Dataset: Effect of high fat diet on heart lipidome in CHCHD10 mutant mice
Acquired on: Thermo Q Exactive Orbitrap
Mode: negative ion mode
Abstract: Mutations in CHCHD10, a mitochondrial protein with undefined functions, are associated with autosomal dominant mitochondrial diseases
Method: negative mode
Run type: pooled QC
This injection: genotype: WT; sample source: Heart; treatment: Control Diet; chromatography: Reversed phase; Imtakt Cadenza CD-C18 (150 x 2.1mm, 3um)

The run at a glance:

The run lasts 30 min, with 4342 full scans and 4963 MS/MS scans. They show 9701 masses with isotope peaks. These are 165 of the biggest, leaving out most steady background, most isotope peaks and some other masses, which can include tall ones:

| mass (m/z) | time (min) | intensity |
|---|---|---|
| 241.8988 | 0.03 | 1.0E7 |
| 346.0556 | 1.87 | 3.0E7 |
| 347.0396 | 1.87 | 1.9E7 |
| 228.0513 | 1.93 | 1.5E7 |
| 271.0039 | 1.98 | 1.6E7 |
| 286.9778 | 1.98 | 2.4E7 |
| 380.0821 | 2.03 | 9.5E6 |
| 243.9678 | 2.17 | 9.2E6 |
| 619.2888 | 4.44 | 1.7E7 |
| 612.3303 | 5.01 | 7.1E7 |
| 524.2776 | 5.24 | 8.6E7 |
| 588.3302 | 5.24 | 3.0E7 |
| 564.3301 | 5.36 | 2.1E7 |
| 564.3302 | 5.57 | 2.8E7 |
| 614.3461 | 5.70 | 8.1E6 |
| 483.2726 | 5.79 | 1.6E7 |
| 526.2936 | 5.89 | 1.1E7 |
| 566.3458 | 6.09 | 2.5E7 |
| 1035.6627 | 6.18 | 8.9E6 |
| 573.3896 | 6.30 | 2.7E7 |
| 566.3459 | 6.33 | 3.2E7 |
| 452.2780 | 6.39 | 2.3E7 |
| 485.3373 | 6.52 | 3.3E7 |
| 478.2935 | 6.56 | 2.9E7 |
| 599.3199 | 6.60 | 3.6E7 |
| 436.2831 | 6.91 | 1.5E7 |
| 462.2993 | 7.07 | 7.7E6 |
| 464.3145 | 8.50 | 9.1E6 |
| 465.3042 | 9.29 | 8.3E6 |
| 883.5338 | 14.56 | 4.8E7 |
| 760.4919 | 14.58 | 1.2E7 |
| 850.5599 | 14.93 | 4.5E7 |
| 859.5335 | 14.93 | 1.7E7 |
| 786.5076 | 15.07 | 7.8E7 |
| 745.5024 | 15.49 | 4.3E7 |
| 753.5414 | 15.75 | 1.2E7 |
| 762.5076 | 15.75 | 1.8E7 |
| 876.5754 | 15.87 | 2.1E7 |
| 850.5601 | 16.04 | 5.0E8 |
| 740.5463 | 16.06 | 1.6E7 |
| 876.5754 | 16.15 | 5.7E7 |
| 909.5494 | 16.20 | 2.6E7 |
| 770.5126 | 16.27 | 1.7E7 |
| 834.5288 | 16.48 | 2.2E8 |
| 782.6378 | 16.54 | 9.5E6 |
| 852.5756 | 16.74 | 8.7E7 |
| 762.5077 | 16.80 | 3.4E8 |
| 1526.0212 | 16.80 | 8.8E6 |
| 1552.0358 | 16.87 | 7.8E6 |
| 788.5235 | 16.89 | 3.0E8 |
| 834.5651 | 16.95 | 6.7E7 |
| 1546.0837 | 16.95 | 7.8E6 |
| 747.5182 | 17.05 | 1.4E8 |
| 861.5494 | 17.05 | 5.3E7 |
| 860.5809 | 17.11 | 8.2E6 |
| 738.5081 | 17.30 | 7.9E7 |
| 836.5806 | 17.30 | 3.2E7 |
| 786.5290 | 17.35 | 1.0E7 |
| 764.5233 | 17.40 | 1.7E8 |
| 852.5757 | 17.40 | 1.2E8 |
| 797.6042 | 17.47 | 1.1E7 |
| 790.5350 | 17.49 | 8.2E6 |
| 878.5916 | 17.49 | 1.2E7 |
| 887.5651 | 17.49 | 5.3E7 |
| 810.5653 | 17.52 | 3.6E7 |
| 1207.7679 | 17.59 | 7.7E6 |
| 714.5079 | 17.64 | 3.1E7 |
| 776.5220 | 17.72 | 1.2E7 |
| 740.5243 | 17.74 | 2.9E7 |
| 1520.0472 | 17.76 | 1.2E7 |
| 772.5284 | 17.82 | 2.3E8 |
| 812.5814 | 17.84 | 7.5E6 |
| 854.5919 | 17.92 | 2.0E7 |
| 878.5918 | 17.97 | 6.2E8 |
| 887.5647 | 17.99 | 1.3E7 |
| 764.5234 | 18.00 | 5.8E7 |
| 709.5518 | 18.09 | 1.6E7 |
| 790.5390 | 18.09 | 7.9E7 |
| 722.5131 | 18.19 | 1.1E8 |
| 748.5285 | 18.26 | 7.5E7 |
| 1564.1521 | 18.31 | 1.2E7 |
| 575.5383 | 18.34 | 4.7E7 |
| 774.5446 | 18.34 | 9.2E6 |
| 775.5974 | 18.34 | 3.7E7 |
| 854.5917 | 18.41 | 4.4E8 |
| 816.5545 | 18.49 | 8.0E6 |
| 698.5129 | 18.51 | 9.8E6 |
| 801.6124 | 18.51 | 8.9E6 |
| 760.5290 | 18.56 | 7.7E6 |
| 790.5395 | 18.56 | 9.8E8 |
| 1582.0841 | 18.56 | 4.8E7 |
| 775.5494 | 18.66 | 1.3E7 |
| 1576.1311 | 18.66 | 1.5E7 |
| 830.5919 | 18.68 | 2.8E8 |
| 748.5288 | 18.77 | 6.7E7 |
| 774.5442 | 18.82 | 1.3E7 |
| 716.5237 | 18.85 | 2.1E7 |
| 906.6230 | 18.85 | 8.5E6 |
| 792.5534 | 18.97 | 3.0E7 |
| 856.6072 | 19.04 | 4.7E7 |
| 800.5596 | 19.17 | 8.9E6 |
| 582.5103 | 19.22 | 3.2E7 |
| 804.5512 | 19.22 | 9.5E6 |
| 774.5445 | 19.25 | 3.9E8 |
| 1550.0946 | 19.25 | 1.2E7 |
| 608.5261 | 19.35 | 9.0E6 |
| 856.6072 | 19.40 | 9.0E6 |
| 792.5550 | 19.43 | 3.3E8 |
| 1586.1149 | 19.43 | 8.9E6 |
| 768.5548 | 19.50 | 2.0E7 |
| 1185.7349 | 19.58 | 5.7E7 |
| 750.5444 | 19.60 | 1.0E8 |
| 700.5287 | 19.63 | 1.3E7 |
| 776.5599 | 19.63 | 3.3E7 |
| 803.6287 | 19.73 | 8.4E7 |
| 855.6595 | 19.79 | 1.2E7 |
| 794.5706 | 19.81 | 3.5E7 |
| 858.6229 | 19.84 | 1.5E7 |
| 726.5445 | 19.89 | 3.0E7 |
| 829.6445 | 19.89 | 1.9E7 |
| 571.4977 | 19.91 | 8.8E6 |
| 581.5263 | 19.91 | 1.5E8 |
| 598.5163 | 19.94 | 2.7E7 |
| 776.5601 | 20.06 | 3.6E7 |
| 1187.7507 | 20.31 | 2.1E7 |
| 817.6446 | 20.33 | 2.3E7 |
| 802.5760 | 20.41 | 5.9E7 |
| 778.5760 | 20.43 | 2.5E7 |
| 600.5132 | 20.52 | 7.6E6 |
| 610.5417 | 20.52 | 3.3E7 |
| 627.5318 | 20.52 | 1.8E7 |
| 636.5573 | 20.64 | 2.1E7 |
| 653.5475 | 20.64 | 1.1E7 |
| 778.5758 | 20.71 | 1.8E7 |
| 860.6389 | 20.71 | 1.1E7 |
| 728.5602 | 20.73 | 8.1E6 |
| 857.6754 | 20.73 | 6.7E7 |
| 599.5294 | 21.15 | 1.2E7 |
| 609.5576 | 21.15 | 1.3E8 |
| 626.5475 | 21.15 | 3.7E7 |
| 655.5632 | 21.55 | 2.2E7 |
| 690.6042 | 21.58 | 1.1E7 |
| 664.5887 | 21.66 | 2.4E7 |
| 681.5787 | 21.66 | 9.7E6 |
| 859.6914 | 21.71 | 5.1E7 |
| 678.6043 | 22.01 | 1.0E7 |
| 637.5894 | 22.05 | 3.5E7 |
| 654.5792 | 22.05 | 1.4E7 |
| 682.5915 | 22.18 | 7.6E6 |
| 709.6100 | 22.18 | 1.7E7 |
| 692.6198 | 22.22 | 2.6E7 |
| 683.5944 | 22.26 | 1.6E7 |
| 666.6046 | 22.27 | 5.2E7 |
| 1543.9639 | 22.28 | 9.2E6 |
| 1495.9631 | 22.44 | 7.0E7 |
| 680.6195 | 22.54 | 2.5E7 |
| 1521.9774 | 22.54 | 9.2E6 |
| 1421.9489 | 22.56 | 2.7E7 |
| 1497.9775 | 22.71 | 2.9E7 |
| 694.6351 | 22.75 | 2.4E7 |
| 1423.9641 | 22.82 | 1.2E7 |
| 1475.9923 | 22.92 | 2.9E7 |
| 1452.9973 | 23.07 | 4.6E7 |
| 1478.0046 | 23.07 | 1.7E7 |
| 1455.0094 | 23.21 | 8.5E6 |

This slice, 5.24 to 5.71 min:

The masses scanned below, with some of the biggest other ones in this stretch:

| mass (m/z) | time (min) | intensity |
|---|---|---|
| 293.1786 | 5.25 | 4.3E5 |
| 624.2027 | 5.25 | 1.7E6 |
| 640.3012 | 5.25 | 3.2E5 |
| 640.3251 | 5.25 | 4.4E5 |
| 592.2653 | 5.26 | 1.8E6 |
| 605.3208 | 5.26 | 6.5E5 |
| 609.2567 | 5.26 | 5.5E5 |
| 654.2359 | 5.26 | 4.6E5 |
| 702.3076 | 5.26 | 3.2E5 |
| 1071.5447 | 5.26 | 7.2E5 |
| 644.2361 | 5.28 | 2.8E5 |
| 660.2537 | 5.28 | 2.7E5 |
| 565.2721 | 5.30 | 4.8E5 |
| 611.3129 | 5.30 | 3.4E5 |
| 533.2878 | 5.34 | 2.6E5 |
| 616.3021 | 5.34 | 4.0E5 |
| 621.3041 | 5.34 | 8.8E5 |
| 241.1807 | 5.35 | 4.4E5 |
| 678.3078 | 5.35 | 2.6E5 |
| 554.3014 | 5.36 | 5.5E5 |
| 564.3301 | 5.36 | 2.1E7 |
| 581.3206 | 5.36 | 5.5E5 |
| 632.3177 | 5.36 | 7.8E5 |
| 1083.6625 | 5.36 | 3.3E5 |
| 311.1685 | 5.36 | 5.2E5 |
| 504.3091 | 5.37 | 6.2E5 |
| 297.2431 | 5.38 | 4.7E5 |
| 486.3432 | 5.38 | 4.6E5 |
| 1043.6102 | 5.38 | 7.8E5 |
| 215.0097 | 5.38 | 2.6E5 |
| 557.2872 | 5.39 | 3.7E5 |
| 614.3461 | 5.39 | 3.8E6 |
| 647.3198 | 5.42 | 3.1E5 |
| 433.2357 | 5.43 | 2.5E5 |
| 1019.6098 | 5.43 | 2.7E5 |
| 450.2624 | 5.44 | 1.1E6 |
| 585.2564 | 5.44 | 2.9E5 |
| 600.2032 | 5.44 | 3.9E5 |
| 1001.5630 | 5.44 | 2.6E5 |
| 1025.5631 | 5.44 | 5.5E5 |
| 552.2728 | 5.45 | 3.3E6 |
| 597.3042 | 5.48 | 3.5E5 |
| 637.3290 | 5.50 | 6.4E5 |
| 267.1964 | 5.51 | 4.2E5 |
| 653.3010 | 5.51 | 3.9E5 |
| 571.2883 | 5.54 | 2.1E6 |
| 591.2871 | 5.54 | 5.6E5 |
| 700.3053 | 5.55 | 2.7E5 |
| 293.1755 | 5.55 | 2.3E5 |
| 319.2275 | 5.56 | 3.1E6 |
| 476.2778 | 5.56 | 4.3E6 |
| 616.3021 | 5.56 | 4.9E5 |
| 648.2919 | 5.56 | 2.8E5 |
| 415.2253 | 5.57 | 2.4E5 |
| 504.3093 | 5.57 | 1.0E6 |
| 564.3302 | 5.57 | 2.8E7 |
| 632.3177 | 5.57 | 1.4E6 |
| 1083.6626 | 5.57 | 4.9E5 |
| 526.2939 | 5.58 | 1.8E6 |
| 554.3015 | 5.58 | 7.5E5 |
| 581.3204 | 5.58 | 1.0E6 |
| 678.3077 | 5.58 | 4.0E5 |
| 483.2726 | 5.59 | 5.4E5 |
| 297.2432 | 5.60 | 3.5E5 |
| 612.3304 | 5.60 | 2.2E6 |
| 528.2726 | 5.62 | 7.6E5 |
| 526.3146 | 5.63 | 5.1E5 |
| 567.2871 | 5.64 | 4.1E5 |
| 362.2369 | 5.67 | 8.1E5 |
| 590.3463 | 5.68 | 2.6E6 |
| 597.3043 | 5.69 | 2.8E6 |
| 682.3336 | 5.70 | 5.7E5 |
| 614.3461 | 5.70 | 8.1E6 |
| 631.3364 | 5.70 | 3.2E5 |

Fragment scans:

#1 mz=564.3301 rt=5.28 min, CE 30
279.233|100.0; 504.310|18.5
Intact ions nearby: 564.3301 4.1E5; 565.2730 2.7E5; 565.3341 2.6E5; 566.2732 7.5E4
Lipid: LPC 18:2 (C26H50NO7P, [M+HCOO]-).
Assigned peaks:
  279.233: C18H31O2-
  504.310: C25H47NO7P-

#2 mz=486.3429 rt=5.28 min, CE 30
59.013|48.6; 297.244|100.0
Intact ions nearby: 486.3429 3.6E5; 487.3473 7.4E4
Tentative composition C26H48NO7-. Estimated probability 0.73.
Assigned peaks:
  59.013: C2H3O2-
  297.244: C18H33O3-

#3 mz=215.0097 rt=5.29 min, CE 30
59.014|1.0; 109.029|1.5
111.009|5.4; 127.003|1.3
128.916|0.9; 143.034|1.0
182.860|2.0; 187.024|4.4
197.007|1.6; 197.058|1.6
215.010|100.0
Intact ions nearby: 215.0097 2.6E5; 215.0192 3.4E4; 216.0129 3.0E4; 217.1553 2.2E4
Tentative composition C10H3N2O4-.

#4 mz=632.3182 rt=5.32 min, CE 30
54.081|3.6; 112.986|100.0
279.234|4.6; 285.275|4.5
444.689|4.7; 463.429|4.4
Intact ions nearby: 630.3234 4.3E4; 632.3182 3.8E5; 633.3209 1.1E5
Appears at about the same time as scan 1, and the two masses fit one molecule, C26H50NO7P, as [M+HCOO]- there and [M+HCOO+HCOONa]- here. That would make the ion C28H52NNaO11P-.
Assigned peaks:
  112.986: C2H2NaO4-
  279.234: C18H31O2-

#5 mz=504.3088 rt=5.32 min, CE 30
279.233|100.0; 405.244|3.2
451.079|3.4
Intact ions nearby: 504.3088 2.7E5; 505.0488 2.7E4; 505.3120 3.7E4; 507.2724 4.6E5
Comes out with scan 1, which has this ion among its fragments, so it may be a piece broken off in the ion source. From this scan alone: Tentative formulas, best first: C25H47NO7P-, score 0.45. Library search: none.

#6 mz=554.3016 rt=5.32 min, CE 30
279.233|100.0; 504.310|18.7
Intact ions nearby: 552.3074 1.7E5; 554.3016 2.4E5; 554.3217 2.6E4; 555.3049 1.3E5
Elutes with scan 1, and together they fit one molecule, C26H50NO7P, as [M+HCOO]- there and [M+Cl]- here. Tentatively the lipid LPC 18:2 (C26H50NO7P, [M+Cl]-). This scan alone may not settle the call. Estimated probability 0.66.
Assigned peaks:
  279.233: C18H31O2-

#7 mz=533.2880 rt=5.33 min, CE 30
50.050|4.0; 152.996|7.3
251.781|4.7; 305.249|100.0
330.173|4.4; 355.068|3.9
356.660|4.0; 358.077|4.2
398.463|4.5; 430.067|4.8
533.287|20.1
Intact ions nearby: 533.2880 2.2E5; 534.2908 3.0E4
Probably LPG 20:3, C26H47O9P, as [M-H]-. Estimated probability 0.72.
Assigned peaks:
  152.996: C3H6O5P-
  305.249: C20H33O2-
  533.287: precursor

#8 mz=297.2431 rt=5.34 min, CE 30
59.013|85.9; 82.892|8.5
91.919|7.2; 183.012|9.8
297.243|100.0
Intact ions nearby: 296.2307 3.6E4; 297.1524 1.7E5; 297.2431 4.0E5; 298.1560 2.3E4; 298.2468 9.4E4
Elutes with scan 2, whose fragments include this mass, so it may be a piece broken off in the ion source. Going by this scan only: Ion C18H33O3-, likely [M-H]- of C18H34O3; structure open. Estimated probability 0.73.
Assigned peaks:
  59.013: C2H3O2-
  297.243: precursor

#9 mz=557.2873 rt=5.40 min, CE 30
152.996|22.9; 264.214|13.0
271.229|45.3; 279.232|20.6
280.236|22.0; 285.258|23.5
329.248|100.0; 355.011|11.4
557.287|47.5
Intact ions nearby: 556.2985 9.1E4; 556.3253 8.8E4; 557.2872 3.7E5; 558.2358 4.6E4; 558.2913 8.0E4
Tentatively the lipid LPG 22:5 (C28H47O9P, [M-H]-). Estimated probability 0.66.
Assigned peaks:
  152.996: C3H6O5P-
  271.229: C16H31O3-
  279.232: C18H31O2-
  285.258: C21H33-
  329.248: C22H33O2-
  557.287: precursor

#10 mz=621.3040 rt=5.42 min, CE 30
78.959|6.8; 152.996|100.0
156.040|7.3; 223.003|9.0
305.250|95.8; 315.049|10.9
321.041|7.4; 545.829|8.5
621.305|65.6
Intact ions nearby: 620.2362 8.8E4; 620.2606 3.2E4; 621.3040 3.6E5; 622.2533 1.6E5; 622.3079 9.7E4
Tentatively the lipid LPI 20:3 (C29H51O12P, [M-H]-). Estimated probability 0.57.
Assigned peaks:
  78.959: O3P-
  152.996: C3H6O5P-
  315.049: C9H16O10P-
  621.305: precursor

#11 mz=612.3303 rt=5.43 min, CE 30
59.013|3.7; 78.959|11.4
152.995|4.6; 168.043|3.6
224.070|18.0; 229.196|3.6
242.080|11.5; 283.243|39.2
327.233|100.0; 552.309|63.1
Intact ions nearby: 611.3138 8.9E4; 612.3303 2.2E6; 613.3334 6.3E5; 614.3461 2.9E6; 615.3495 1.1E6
Lipid: LPC 22:6 (C30H50NO7P, [M+HCOO]-).
Assigned peaks:
  78.959: O3P-
  152.995: C3H6O5P-
  224.070: C7H15NO5P-
  242.080: C7H17NO6P-
  283.243: C21H31-
  327.233: C22H31O2-
  552.309: C29H47NO7P-

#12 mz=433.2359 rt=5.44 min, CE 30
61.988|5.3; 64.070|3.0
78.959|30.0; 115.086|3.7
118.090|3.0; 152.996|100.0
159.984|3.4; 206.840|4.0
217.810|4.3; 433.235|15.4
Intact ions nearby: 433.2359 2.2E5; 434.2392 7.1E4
Ion C21H38O7P-, likely [M-H]- of C21H39O7P; structure open. Estimated probability 0.76. Class: Glycerophospholipids.
Assigned peaks:
  78.959: O3P-
  152.996: C3H6O5P-
  433.235: precursor

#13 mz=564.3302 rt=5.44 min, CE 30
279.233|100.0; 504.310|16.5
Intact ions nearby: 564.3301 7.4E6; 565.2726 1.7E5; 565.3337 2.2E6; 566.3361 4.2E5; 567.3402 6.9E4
lysophosphatidylcholine; LPC 18:2; C26H50NO7P; [M+HCOO]-.
Assigned peaks:
  279.233: C18H31O2-
  504.310: C25H47NO7P-

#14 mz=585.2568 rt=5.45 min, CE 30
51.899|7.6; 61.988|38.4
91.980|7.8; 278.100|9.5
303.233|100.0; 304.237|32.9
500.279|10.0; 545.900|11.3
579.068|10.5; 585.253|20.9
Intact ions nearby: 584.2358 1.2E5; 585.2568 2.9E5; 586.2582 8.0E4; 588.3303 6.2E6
Tentative formulas, best first: C29H37N4O9-, score 0.16. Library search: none.

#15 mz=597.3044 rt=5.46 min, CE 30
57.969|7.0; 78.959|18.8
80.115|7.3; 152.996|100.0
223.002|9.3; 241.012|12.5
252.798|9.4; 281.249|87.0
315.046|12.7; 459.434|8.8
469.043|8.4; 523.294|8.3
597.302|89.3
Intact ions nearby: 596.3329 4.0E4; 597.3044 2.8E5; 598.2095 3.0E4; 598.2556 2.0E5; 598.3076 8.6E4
Level 3: LPI 18:1 | C27H51O12P | [M-H]-.
Assigned peaks:
  78.959: O3P-
  152.996: C3H6O5P-
  223.002: C6H8O7P-
  241.012: C6H10O8P-
  281.249: C18H33O2-
  597.302: precursor

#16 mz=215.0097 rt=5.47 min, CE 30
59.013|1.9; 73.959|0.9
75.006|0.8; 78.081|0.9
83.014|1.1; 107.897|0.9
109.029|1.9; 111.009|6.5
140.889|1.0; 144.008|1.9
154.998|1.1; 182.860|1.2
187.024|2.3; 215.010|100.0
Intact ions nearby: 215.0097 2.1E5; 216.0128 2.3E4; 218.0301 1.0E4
Tentative composition C10H3N2O4-.

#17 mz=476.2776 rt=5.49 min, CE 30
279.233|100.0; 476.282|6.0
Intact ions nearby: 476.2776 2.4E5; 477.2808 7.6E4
Probably LPE 18:2, C23H44NO7P, as [M-H]-. Estimated probability 0.72.
Assigned peaks:
  279.233: C18H31O2-
  476.282: precursor

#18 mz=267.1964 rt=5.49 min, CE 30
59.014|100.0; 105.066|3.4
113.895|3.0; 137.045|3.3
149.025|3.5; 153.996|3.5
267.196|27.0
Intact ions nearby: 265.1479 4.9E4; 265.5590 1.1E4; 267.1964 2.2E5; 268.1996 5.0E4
Ion C16H27O3-, likely [M-H]- of C16H28O3; structure open. Estimated probability 0.73.
Assigned peaks:
  59.014: C2H3O2-
  267.196: precursor

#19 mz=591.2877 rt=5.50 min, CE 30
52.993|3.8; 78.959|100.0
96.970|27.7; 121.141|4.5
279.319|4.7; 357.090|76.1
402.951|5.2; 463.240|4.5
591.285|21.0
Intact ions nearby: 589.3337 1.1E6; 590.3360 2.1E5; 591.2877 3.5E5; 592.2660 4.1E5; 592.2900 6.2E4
Tentative formulas, best first: C35H44O6P-, score 0.59. The first would be C35H45O6P as [M-H]-. Assuming C35H44O6P-: assigned ions: 463.240 C29H36O3P-, 357.090 C19H18O5P-, 96.970 H2O4P-, 78.959 O3P-. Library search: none.

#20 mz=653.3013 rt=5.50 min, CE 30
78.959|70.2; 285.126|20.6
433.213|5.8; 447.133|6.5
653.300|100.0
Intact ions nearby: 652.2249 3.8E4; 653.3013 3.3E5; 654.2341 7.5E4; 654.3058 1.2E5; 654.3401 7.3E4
Tentative composition C33H51O9P2-. Estimated probability 0.64.
Assigned peaks:
  78.959: O3P-
  285.126: C14H22O4P-
  433.213: C17H39O8P2-
  447.133: C19H29O8P2-
  653.300: precursor

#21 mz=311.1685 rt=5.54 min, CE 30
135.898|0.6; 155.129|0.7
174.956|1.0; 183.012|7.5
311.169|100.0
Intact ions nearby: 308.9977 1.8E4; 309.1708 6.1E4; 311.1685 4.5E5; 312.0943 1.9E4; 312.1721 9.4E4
Tentative composition C17H27O3S-. Estimated probability 0.53.
Assigned peaks:
  183.012: C8H7O3S-
  311.169: precursor

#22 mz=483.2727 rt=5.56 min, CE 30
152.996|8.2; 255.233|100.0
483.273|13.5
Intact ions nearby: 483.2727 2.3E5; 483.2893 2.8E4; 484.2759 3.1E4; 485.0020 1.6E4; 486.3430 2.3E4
Tentatively the lipid LPG 16:0 (C22H45O9P, [M-H]-). Estimated probability 0.66.
Assigned peaks:
  152.996: C3H6O5P-
  255.233: C16H31O2-
  483.273: precursor

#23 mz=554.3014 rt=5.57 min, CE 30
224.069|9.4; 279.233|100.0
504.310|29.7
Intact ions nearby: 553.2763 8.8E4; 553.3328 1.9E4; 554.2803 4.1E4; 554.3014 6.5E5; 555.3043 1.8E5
Probably LPC 18:2, C26H50NO7P, as [M+Cl]-. Estimated probability 0.70.
Assigned peaks:
  279.233: C18H31O2-

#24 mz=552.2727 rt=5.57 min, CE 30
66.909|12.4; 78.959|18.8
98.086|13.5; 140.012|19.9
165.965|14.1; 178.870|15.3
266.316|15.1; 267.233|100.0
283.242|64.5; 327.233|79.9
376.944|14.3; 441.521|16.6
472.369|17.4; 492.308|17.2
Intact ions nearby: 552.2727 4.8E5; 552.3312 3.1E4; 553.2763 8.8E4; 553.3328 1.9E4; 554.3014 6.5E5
Tentative formulas, best first: C28H43NO8P-, score 0.74. The first would be C28H44NO8P as [M-H]-. Assuming C28H43NO8P-: fragments: 327.233 C22H31O2-, 283.242 C21H31-, 267.233 C17H31O2-, 140.012 C2H7NO4P-, 78.959 O3P-. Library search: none.

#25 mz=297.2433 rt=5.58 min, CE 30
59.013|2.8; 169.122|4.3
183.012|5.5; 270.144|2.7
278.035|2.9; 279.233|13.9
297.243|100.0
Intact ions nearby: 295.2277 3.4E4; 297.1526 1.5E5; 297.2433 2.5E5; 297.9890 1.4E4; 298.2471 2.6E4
Ion C18H33O3-, likely [M-H]- of C18H34O3; structure open. Estimated probability 0.91. Class: Fatty Acyls. This scan alone may not settle the call.
Assigned peaks:
  59.013: C2H3O2-
  279.233: C18H31O2-
  297.243: precursor

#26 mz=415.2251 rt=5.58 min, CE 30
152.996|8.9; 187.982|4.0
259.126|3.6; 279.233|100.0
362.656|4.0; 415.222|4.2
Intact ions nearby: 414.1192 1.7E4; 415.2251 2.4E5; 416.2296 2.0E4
[M-H]- of C21H37O6P; a weak lead is CPA(18:2(9Z,12Z)/0:0), CCCCCC=CCC=CCCCCCCCC(=O)OCC1COP(=O)(O)O1 or something close to it. Estimated probability 0.69.
Assigned peaks:
  152.996: C3H6O5P-
  279.233: C18H31O2-
  415.222: precursor

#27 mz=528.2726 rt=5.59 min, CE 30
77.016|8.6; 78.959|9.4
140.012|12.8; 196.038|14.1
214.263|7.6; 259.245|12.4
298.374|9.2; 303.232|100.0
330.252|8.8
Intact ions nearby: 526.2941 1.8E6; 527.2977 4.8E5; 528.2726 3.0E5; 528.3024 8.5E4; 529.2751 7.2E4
Ion C26H43NO8P-, likely [M-H]- of C26H44NO8P; structure open. Estimated probability 0.84. Class: Glycerophospholipids.
Assigned peaks:
  78.959: O3P-
  140.012: C2H7NO4P-
  196.038: C5H11NO5P-
  303.232: C20H31O2-
Ranked candidates for C26H44NO8P [M-H]-:
  CCCCCC=CCC=CCC=CCC=CCCCC(=O)OC(COC=O)COP(=O)(O)OCCN (in silico) (0.12)
  CCCCCC=CCC=CCC=CCC=CCCCC(=O)OCC(COP(=O)(O)OCCN)OC=O (in silico) (0.06)
  none of these (0.82)

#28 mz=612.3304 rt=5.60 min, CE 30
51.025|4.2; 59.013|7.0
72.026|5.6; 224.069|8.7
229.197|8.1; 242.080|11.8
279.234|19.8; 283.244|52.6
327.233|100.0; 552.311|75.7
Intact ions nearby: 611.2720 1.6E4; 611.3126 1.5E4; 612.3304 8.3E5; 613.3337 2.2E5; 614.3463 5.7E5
lysophosphatidylcholine; LPC 22:6; C30H50NO7P; [M+HCOO]-.
Assigned peaks:
  59.013: C2H3O2-
  224.069: C7H15NO5P-
  229.197: C17H25-
  242.080: C7H17NO6P-
  279.234: C18H31O2-
  283.244: C21H31-
  327.233: C22H31O2-
  552.311: C29H47NO7P-

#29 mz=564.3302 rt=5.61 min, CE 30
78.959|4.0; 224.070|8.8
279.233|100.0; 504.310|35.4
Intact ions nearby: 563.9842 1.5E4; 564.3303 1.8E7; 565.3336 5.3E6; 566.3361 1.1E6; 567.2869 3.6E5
Elutes with scan 23, and the two masses fit one molecule, C26H50NO7P, as [M+Cl]- there and [M+HCOO]- here. Level 3: LPC 18:2 | C26H50NO7P | [M+HCOO]-.
Assigned peaks:
  224.070: C7H15NO5P-
  279.233: C18H31O2-
  504.310: C25H47NO7P-

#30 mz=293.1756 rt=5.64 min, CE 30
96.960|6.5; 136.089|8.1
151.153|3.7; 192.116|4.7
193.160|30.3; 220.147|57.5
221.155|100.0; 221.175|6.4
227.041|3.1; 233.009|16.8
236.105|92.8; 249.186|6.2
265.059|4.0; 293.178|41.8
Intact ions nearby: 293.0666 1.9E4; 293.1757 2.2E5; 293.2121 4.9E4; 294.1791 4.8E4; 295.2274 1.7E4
Likely CC(C)(C)C1=CC(O)(CCC(=O)O)C=C(C(C)(C)C)C1=O or a close isomer (C17H26O4, [M-H]-). Estimated probability 0.82. Class: Prenol lipids.
Assigned peaks:
  193.160: C13H21O-
  220.147: C14H20O2-•
  221.155: C14H21O2-
  236.105: C13H16O4-•
  249.186: C16H25O2-
  293.178: precursor
Ranked candidates for C17H26O4 [M-H]-:
  CC(C)(C)C1=CC(O)(CCC(=O)O)C=C(C(C)(C)C)C1=O (0.44)
  none of these (0.56)

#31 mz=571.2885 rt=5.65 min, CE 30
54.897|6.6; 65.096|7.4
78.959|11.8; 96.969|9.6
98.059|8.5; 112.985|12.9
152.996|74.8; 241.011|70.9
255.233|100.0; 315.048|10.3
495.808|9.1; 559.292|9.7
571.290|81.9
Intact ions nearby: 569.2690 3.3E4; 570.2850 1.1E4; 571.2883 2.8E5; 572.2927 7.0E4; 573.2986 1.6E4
[M-H]- of LPI 16:0, C25H49O12P (rule-based lipid annotation).
Assigned peaks:
  78.959: O3P-
  96.969: H2O4P-
  152.996: C3H6O5P-
  255.233: C16H31O2-
  315.048: C9H16O10P-
  571.290: precursor

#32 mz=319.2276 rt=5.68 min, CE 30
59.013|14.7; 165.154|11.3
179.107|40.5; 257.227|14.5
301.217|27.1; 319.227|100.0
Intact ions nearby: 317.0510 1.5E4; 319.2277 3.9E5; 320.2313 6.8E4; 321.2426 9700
Probably FA 20:4;O, C20H32O3, as [M-H]-. Estimated probability 0.84.
Assigned peaks:
  59.013: C2H3O2-
  179.107: C11H15O2-
  257.227: C19H29-
  301.217: C20H29O2-
  319.227: precursor

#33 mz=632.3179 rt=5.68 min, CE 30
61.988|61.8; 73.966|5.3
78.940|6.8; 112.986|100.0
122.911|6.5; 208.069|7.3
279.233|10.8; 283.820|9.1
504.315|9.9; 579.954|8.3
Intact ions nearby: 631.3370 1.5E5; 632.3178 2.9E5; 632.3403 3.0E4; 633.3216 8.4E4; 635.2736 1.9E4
Appears at about the same time as scan 23, and the two masses fit one molecule, C26H50NO7P, as [M+Cl]- there and [M+CF3COO]- here. Going by this scan only: The ion is C28H52NNaO11P-. This ion alone may not settle the call. Estimated probability 0.96.
Assigned peaks:
  112.986: C2H2NaO4-
  279.233: C18H31O2-

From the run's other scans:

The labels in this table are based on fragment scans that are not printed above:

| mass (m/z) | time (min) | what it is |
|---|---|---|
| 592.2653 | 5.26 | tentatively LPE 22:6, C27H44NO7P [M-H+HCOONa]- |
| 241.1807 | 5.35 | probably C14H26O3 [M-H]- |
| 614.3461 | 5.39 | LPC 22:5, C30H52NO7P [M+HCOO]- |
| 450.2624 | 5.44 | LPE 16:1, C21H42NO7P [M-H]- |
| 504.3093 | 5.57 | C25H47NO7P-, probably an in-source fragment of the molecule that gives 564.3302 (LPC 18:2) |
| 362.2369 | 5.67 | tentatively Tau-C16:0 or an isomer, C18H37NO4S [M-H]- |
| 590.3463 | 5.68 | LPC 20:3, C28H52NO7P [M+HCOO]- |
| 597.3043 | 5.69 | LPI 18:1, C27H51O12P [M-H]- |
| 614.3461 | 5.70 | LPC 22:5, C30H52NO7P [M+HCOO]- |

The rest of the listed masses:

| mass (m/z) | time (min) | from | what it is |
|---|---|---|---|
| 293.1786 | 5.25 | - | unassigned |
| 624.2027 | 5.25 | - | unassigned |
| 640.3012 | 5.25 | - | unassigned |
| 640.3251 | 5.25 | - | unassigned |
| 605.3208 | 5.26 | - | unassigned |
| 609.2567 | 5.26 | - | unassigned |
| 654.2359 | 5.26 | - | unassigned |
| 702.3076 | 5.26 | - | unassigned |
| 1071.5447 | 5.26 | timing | probably [2M+Na-2H]- of the molecule that gives 592.2653 (tentatively LPE 22:6) |
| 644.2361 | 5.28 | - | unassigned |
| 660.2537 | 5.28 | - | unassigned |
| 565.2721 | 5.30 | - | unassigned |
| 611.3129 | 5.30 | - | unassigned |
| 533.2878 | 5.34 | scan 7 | likely LPG 20:3, C26H47O9P [M-H]- |
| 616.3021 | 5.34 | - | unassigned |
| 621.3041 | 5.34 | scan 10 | tentatively LPI 20:3, C29H51O12P [M-H]- |
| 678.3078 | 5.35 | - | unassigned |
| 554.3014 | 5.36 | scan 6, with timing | probably [M+Cl]- of the molecule that gives 564.3301 (LPC 18:2) |
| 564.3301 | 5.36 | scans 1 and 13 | LPC 18:2, C26H50NO7P [M+HCOO]- |
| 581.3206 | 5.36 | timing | probably [M+NO3]- of the molecule that gives 564.3301 (LPC 18:2) |
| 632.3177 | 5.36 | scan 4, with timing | probably [M+HCOO+HCOONa]- of the molecule that gives 564.3301 (LPC 18:2) |
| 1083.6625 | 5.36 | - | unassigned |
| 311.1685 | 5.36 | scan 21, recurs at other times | tentatively C17H27O3S- (perhaps background, or a peak's tail) |
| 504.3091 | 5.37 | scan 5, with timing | probably an in-source fragment of the molecule that gives 564.3301 (LPC 18:2) |
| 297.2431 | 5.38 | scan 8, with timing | C18H33O3-, probably an in-source fragment of the molecule that gives 486.3432 (tentatively C26H48NO7-) |
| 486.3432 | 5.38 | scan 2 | tentatively C26H48NO7- |
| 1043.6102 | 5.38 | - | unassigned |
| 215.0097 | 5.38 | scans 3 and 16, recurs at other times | tentatively C10H3N2O4- (perhaps background, or a peak's tail) |
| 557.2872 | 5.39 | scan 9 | tentatively LPG 22:5, C28H47O9P [M-H]- |
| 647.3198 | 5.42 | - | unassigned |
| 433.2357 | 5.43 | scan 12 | probably C21H39O7P [M-H]- |
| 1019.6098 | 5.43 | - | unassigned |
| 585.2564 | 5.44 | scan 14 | unassigned |
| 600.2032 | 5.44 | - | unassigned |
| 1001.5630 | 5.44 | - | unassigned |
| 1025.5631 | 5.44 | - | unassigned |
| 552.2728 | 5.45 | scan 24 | unassigned |
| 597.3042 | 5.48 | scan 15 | LPI 18:1, C27H51O12P [M-H]- |
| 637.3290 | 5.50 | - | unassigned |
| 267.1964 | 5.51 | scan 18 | probably C16H28O3 [M-H]- |
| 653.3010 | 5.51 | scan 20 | tentatively C33H51O9P2- |
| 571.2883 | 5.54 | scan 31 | LPI 16:0, C25H49O12P [M-H]- |
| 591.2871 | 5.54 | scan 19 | unassigned |
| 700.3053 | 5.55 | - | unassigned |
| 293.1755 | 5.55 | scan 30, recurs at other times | likely CC(C)(C)C1=CC(O)(CCC(=O)O)C=C(C(C)(C)C)C1=O or an isomer, C17H26O4 [M-H]-, usually a lab contaminant (perhaps background, or a peak's tail) |
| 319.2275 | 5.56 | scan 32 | likely FA 20:4;O, C20H32O3 [M-H]- |
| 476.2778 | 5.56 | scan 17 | likely LPE 18:2, C23H44NO7P [M-H]- |
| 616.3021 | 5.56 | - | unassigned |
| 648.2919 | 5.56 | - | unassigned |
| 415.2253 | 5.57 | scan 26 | tentatively CPA(18:2(9Z,12Z)/0:0) or an isomer, C21H37O6P [M-H]- |
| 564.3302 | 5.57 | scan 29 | LPC 18:2, C26H50NO7P [M+HCOO]- |
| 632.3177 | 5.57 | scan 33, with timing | probably [M+HCOO+HCOONa]- of the molecule that gives 564.3302 (LPC 18:2) |
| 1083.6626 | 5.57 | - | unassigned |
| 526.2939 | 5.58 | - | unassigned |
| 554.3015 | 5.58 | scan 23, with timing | probably [M+Cl]- of the molecule that gives 564.3302 (LPC 18:2) |
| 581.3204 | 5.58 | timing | probably [M+NO3]- of the molecule that gives 564.3302 (LPC 18:2) |
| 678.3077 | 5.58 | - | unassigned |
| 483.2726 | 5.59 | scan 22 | tentatively LPG 16:0, C22H45O9P [M-H]- |
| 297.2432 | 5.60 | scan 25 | probably C18H34O3 [M-H]- |
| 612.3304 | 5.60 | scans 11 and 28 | LPC 22:6, C30H50NO7P [M+HCOO]- |
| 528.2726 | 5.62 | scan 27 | probably C26H44NO8P [M-H]- |
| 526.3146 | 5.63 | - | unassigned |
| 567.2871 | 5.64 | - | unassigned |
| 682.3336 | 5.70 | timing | probably [M+HCOO+HCOONa]- of the molecule that gives 614.3461 (LPC 22:5) |
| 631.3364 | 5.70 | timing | probably [M+NO3]- of the molecule that gives 614.3461 (LPC 22:5) |

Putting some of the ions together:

- At 5.26 min, 2 masses probably come from one molecule, tentatively LPE 22:6 (C27H44NO7P): 592.2653 [M-H+HCOONa]- and 1071.5447 [2M+Na-2H]-.
- At 5.36 min, 5 masses probably come from one molecule, LPC 18:2 (C26H50NO7P): 564.3301 [M+HCOO]-, 554.3014 [M+Cl]-, 581.3206 [M+NO3]-, 632.3177 [M+HCOO+HCOONa]- and 504.3091 fragment.
- At 5.57 min, 5 masses probably come from one molecule, LPC 18:2 (C26H50NO7P): 564.3302 [M+HCOO]-, 554.3015 [M+Cl]-, 581.3204 [M+NO3]-, 632.3177 [M+HCOO+HCOONa]- and 504.3093 fragment.
- At 5.70 min, 3 masses probably come from one molecule, LPC 22:5 (C30H52NO7P): 614.3461 [M+HCOO]-, 631.3364 [M+NO3]- and 682.3336 [M+HCOO+HCOONa]-.